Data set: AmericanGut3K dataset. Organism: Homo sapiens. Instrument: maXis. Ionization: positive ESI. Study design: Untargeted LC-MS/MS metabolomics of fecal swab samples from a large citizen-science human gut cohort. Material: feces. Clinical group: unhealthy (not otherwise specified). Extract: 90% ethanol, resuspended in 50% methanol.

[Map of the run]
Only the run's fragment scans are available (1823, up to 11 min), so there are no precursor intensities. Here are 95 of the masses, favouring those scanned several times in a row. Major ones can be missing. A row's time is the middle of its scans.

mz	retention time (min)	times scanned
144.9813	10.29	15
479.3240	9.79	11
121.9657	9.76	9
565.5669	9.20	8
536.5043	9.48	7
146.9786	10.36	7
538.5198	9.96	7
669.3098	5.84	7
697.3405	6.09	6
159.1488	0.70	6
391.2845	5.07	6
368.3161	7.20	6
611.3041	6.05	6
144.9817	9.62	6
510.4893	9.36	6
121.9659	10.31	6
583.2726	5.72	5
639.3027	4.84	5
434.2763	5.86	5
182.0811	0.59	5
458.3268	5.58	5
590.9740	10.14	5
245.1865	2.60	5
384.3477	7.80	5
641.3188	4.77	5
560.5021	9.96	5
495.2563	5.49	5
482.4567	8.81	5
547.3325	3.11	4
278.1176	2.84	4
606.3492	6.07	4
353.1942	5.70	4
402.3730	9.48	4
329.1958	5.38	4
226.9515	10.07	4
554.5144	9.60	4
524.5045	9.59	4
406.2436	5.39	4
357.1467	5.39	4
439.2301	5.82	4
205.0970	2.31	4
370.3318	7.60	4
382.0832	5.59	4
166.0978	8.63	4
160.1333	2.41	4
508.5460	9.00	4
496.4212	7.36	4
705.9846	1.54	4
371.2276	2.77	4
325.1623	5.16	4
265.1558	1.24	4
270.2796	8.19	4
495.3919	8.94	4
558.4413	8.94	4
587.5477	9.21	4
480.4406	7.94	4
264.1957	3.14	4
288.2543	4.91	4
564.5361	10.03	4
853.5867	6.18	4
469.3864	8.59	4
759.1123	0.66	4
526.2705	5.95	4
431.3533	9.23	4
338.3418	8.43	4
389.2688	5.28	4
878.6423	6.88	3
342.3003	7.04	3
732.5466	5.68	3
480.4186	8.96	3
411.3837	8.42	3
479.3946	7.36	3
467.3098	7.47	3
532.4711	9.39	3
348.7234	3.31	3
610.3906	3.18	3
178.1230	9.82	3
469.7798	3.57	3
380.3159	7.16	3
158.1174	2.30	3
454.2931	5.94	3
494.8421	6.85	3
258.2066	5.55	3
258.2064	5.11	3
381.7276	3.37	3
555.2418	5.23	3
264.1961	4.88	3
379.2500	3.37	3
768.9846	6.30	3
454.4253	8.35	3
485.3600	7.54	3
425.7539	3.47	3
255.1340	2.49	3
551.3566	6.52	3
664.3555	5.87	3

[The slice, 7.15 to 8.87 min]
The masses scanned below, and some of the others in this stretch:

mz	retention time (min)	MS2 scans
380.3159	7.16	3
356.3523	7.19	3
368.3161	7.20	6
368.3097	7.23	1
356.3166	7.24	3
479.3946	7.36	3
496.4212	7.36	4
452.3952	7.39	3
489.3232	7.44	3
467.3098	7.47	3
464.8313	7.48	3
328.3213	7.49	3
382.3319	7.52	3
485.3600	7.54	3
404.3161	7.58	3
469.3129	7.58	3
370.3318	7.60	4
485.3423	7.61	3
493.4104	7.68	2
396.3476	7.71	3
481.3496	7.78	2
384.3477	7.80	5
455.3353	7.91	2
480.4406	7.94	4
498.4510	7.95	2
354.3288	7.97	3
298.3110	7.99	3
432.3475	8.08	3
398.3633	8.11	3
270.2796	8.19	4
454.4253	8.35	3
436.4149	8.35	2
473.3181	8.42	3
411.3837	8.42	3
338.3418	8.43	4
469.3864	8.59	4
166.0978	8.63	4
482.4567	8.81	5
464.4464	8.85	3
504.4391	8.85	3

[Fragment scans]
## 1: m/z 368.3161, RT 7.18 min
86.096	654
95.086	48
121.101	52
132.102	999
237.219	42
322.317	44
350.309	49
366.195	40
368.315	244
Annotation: [M+H]+ of FA 16:1 amide of leucine, C22H41NO3. Confidence 0.92.
Peaks: 368.315 = C22H42NO3+ precursor | 132.102 = C6H14NO2+ | 121.101 = C9H13+ | 95.086 = C7H11+ | 86.096 = C5H12N+

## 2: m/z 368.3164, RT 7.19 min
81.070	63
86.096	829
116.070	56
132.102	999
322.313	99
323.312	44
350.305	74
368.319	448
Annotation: Level 3: C22H41NO3 | [M+H]+ | FA 16:1 amide of leucine or isomer.
Peaks: 368.319 = C22H42NO3+ precursor | 350.305 = C22H40NO2+ (loss of H2O) | 132.102 = C6H14NO2+ | 86.096 = C5H12N+ | 81.070 = C6H9+

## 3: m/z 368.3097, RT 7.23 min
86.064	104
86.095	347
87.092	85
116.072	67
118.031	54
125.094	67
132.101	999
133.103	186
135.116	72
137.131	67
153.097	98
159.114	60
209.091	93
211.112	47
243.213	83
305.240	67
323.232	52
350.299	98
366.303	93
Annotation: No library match. No formula scored well. By mass alone: 135.116 C10H15+, 87.092 C4H11N2+.

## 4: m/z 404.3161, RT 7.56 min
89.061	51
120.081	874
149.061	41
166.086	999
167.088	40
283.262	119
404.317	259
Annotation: [M+H]+, C25H41NO3, CCCCCCCCCCCCCCCC(=O)NC(Cc1ccccc1)C(=O)O, Phe-C16:0 [level 2] Alternative with the same formula: FA 16:0 amide of phenylalanine.
Peaks: 404.317 = C25H42NO3+ precursor | 283.262 = C18H35O2+ | 166.086 = C9H12NO2+ | 120.081 = C8H10N+

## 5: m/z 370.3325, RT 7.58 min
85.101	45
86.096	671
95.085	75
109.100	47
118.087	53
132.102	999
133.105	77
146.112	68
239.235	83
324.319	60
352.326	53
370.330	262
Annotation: C22H44NO3+; most likely C22H43NO3 as [M+H]+. No structure assigned. Confidence 0.96.
Peaks: 370.330 = C22H44NO3+ precursor | 239.235 = C16H31O+ | 132.102 = C6H14NO2+ | 118.087 = C5H12NO2+ | 109.100 = C8H13+ | 95.085 = C7H11+ | 86.096 = C5H12N+ | 85.101 = C6H13+

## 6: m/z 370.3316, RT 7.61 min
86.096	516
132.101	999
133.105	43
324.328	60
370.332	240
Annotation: C22H43NO3, seen as [M+H]+. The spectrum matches Leu-C16:0, CCCCCCCCCCCCCCCC(=O)NC(CC(C)C)C(=O)O (MSI level 2). Branching and double-bond position are not determined by this spectrum.
Peaks: 370.332 = C22H44NO3+ precursor | 132.101 = C6H14NO2+ | 86.096 = C5H12N+

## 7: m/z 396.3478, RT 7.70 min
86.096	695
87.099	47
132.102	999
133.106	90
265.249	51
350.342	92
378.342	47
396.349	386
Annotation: FA 18:1 amide of leucine, C24H45NO3, [M+H]+ (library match). The chain is known only by its carbons and double bonds.
Peaks: 396.349 = C24H46NO3+ precursor | 350.342 = C23H44NO+ (loss of CH2O2) | 132.102 = C6H14NO2+ | 86.096 = C5H12N+

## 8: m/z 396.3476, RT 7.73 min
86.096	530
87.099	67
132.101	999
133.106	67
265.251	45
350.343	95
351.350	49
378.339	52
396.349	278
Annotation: [M+H]+ of FA 18:1 amide of leucine, C24H45NO3; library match, given at the level the spectrum supports.
Peaks: 396.349 = C24H46NO3+ precursor | 132.101 = C6H14NO2+ | 86.096 = C5H12N+

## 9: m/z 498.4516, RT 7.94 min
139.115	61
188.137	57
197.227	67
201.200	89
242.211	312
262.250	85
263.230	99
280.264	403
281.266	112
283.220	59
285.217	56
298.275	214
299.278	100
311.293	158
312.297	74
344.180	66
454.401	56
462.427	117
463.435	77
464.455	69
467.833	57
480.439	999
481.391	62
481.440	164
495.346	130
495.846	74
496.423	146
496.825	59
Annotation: Ion formula C30H60NO4+; adduct and structure open. Confidence 0.99.
Peaks: 480.439 = C30H58NO3+ (loss of H2O) | 462.427 = C30H56NO2+ (loss of 2 H2O) | 311.293 = C20H39O2+ | 280.264 = C18H34NO+ | 242.211 = C14H28NO2+ | 197.227 = C14H29+

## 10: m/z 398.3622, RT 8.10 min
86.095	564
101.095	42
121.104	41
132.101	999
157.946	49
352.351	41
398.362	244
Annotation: C24H47NO3, [M+H]+, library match (level 2). SMILES C(CCCCCCCCCCCCC)CCCC(=O)NC(CC(C)C)C(=O)O Chain, branch and double-bond positions are not determined.
Peaks: 398.362 = C24H48NO3+ precursor | 132.101 = C6H14NO2+ | 86.095 = C5H12N+

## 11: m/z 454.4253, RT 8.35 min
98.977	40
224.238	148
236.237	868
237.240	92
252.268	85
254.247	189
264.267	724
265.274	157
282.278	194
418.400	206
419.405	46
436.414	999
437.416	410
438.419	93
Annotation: Fragments are those of a ceramide. Mass fits Cer 28:1;O2, C28H55NO3, as [M+H]+.
Peaks: 436.414 = C28H54NO2+ (loss of H2O) | 282.278 = C18H36NO+ | 264.267 = C18H34N+ | 254.247 = C16H32NO+ | 252.268 = C17H34N+ | 236.237 = C16H30N+

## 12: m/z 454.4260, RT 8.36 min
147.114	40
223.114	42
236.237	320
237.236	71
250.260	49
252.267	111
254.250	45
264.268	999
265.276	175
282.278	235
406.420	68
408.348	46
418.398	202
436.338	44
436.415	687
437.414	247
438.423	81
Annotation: ceramide; Cer 28:1;O2; C28H55NO3; [M+H]+. Sum composition; the individual chains are not resolved.
Peaks: 436.415 = C28H54NO2+ (loss of H2O) | 282.278 = C18H36NO+ | 264.268 = C18H34N+ | 252.267 = C17H34N+ | 236.237 = C16H30N+

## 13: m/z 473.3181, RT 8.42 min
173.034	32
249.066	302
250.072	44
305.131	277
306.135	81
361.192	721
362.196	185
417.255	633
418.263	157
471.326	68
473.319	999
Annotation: C29H46O3P+; most likely C29H45O3P as [M+H]+. No structure assigned. Confidence 0.92. Class: Benzene and substituted derivatives.
Chance of each structure for C29H45O3P [M+H]+: CC(C)(C)c1ccc(OP(C)(=O)Oc2ccc(C(C)(C)C)cc2C(C)(C)C)c(C(C)(C)C)c1, p=0.25 | bis(2,4-ditert-butylphenyl) methyl phosphite, COP(Oc1ccc(C(C)(C)C)cc1C(C)(C)C)Oc1ccc(C(C)(C)C)cc1C(C)(C)C, p=0.14 | Cc1cc(C(C)(C)C)c(OP(O)Oc2ccc(C(C)(C)C)cc2C(C)(C)C)c(C(C)(C)C)c1, p=0.11 | other, p=0.50
Peaks: 473.319 = C29H46O3P+ precursor | 418.263 = C25H39O3P+• | 417.255 = C25H38O3P+ (loss of C4H8) | 361.192 = C21H30O3P+ | 249.066 = C13H14O3P+

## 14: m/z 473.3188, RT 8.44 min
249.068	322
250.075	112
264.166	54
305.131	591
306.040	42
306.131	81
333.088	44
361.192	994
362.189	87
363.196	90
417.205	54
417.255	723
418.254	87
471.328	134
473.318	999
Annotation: C29H46O3P+; most likely C29H45O3P as [M+H]+. No structure assigned. Confidence 0.92.
Chance of each structure for C29H45O3P [M+H]+: CC(C)(C)c1ccc(OP(C)(=O)Oc2ccc(C(C)(C)C)cc2C(C)(C)C)c(C(C)(C)C)c1, p=0.25 | bis(2,4-ditert-butylphenyl) methyl phosphite, COP(Oc1ccc(C(C)(C)C)cc1C(C)(C)C)Oc1ccc(C(C)(C)C)cc1C(C)(C)C, p=0.14 | Cc1cc(C(C)(C)C)c(OP(O)Oc2ccc(C(C)(C)C)cc2C(C)(C)C)c(C(C)(C)C)c1, p=0.11 | other, p=0.50
Peaks: 473.318 = C29H46O3P+ precursor | 417.255 = C25H38O3P+ (loss of C4H8) | 361.192 = C21H30O3P+ | 305.131 = C17H22O3P+ | 250.075 = C13H15O3P+• | 249.068 = C13H14O3P+

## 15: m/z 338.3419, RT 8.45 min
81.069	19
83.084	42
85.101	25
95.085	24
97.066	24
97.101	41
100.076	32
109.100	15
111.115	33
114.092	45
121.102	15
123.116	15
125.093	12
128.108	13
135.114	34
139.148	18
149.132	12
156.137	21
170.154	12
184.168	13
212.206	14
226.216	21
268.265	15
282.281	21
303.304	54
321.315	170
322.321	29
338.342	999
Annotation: C22H44NO+; most likely C22H43NO as [M+H]+. No structure assigned. Confidence 0.97.
Peaks: 338.342 = C22H44NO+ precursor | 321.315 = C22H41O+ (loss of NH3) | 303.304 = C22H39+ (loss of H2O + NH3) | 226.216 = C14H28NO+ | 184.168 = C11H22NO+ | 170.154 = C10H20NO+ | 156.137 = C9H18NO+ | 149.132 = C11H17+ | 139.148 = C10H19+ | 128.108 = C7H14NO+ | 123.116 = C9H15+ | 114.092 = C6H12NO+ | 109.100 = C8H13+ | 100.076 = C5H10NO+ | 97.101 = C7H13+ | 95.085 = C7H11+ | 85.101 = C6H13+ | 83.084 = C6H11+ | 81.069 = C6H9+

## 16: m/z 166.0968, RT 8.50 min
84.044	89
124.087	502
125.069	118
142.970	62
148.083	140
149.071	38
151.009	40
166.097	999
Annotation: C8H12N3O+; most likely C8H11N3O as [M+H]+. No structure assigned. Confidence 0.98.
Chance of each structure for C8H11N3O [M+H]+: CC(=O)Nc1cnc(C)nc1C (in silico), p=0.07 | N-(2,5-dimethylpyrimidin-4-yl)acetamide, CC(=O)Nc1nc(C)ncc1C (in silico), p=0.07 | N-(4,6-dimethylpyrimidin-2-yl)acetamide, CC(=O)Nc1nc(C)cc(C)n1, p=0.06 | 1-(4,6-dimethyl-1,3,5-triazin-2-yl)propan-2-one, CC(=O)Cc1nc(C)nc(C)n1, p=0.06 | N-(2,6-dimethylpyrimidin-4-yl)acetamide, CC(=O)Nc1cc(C)nc(C)n1 (in silico), p=0.03 | other, p=0.71
Peaks: 166.097 = C8H12N3O+ precursor | 149.071 = C8H9N2O+ (loss of NH3) | 124.087 = C6H10N3+ (loss of C2H2O) | 84.044 = C4H6NO+ (loss of C4H6N2)

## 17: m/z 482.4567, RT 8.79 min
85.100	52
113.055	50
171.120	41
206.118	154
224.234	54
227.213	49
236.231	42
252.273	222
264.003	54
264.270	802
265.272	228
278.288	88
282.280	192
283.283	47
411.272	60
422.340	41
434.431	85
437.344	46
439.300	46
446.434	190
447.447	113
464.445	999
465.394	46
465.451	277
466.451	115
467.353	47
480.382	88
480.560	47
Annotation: ceramide; Cer 18:1;O2/12:0; C30H59NO3; [M+H]+. Double-bond positions are not determined.
Peaks: 464.445 = C30H58NO2+ (loss of H2O) | 446.434 = C30H56NO+ (loss of 2 H2O) | 282.280 = C18H36NO+

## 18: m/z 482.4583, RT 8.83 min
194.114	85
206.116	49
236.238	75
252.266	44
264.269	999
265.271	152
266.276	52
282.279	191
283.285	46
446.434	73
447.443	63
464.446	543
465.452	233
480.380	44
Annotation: Fragments are those of a ceramide. Mass fits Cer 18:1;O2/12:0, C30H59NO3, as [M+H]+. Double-bond positions are not determined.
Peaks: 464.446 = C30H58NO2+ (loss of H2O) | 446.434 = C30H56NO+ (loss of 2 H2O) | 282.279 = C18H36NO+ | 264.269 = C18H34N+ | 236.238 = C16H30N+

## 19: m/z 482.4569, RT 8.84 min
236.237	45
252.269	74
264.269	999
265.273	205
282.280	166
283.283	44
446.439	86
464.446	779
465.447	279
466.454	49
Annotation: The fragments point to ceramide: Cer 18:1;O2/12:0, C30H59NO3, [M+H]+.
Peaks: 464.446 = C30H58NO2+ (loss of H2O) | 264.269 = C18H34N+ | 252.269 = C17H34N+ | 236.237 = C16H30N+

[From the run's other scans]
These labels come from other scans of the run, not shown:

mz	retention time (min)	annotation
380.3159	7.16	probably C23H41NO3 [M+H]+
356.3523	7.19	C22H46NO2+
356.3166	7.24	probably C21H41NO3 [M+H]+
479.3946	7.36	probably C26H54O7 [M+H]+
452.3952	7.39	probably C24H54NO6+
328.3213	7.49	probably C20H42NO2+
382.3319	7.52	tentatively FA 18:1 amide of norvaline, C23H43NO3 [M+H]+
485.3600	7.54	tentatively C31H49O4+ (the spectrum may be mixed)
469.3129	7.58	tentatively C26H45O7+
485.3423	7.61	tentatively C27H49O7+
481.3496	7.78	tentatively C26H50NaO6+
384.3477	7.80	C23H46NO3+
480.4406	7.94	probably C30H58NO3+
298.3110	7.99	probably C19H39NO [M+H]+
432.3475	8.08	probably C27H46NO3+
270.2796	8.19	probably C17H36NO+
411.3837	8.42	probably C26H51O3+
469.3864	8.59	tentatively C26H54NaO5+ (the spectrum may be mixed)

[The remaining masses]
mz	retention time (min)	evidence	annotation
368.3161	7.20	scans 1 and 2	FA 16:1 amide of leucine, C22H41NO3 [M+H]+
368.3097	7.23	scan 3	unassigned
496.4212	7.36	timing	probably [M+NH4]+ of the molecule that gives 479.3946 (C26H54O7)
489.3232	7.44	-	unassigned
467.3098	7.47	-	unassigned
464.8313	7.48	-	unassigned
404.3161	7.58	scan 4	putatively Phe-C16:0 or an isomer, C25H41NO3 [M+H]+
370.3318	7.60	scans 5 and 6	putatively Leu-C16:0 or an isomer, C22H43NO3 [M+H]+
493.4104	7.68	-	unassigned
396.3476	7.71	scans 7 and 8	putatively FA 18:1 amide of leucine, C24H45NO3 [M+H]+
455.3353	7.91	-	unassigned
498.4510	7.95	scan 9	C30H60NO4+
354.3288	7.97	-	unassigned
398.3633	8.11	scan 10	putatively CCCCCCCCCCCCCCCCCC(=O)NC(CC(C)C)C(=O)O or an isomer, C24H47NO3 [M+H]+
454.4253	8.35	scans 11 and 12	Cer 28:1;O2, C28H55NO3 [M+H]+
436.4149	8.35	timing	probably [M+H-H2O]+ of the molecule that gives 454.4253 (Cer 28:1;O2)
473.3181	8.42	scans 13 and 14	probably C29H45O3P [M+H]+
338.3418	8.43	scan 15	probably C22H43NO [M+H]+
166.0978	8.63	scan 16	probably C8H11N3O [M+H]+
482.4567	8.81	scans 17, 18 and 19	Cer 18:1;O2/12:0, C30H59NO3 [M+H]+
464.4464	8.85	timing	probably [M+H-H2O]+ of the molecule that gives 482.4567 (Cer 18:1;O2/12:0)
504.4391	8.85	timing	probably [M+Na]+ of the molecule that gives 482.4567 (Cer 18:1;O2/12:0)

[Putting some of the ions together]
- At 7.36 min, 2 masses probably come from one molecule, C26H54O7: 479.3946 [M+H]+ and 496.4212 [M+NH4]+.
- At 8.35 min, 2 masses probably come from one molecule, Cer 28:1;O2 (C28H55NO3): 454.4253 [M+H]+ and 436.4149 [M+H-H2O]+.
- At 8.81 min, 3 masses probably come from one molecule, Cer 18:1;O2/12:0 (C30H59NO3): 482.4567 [M+H]+, 504.4391 [M+Na]+ and 464.4464 [M+H-H2O]+.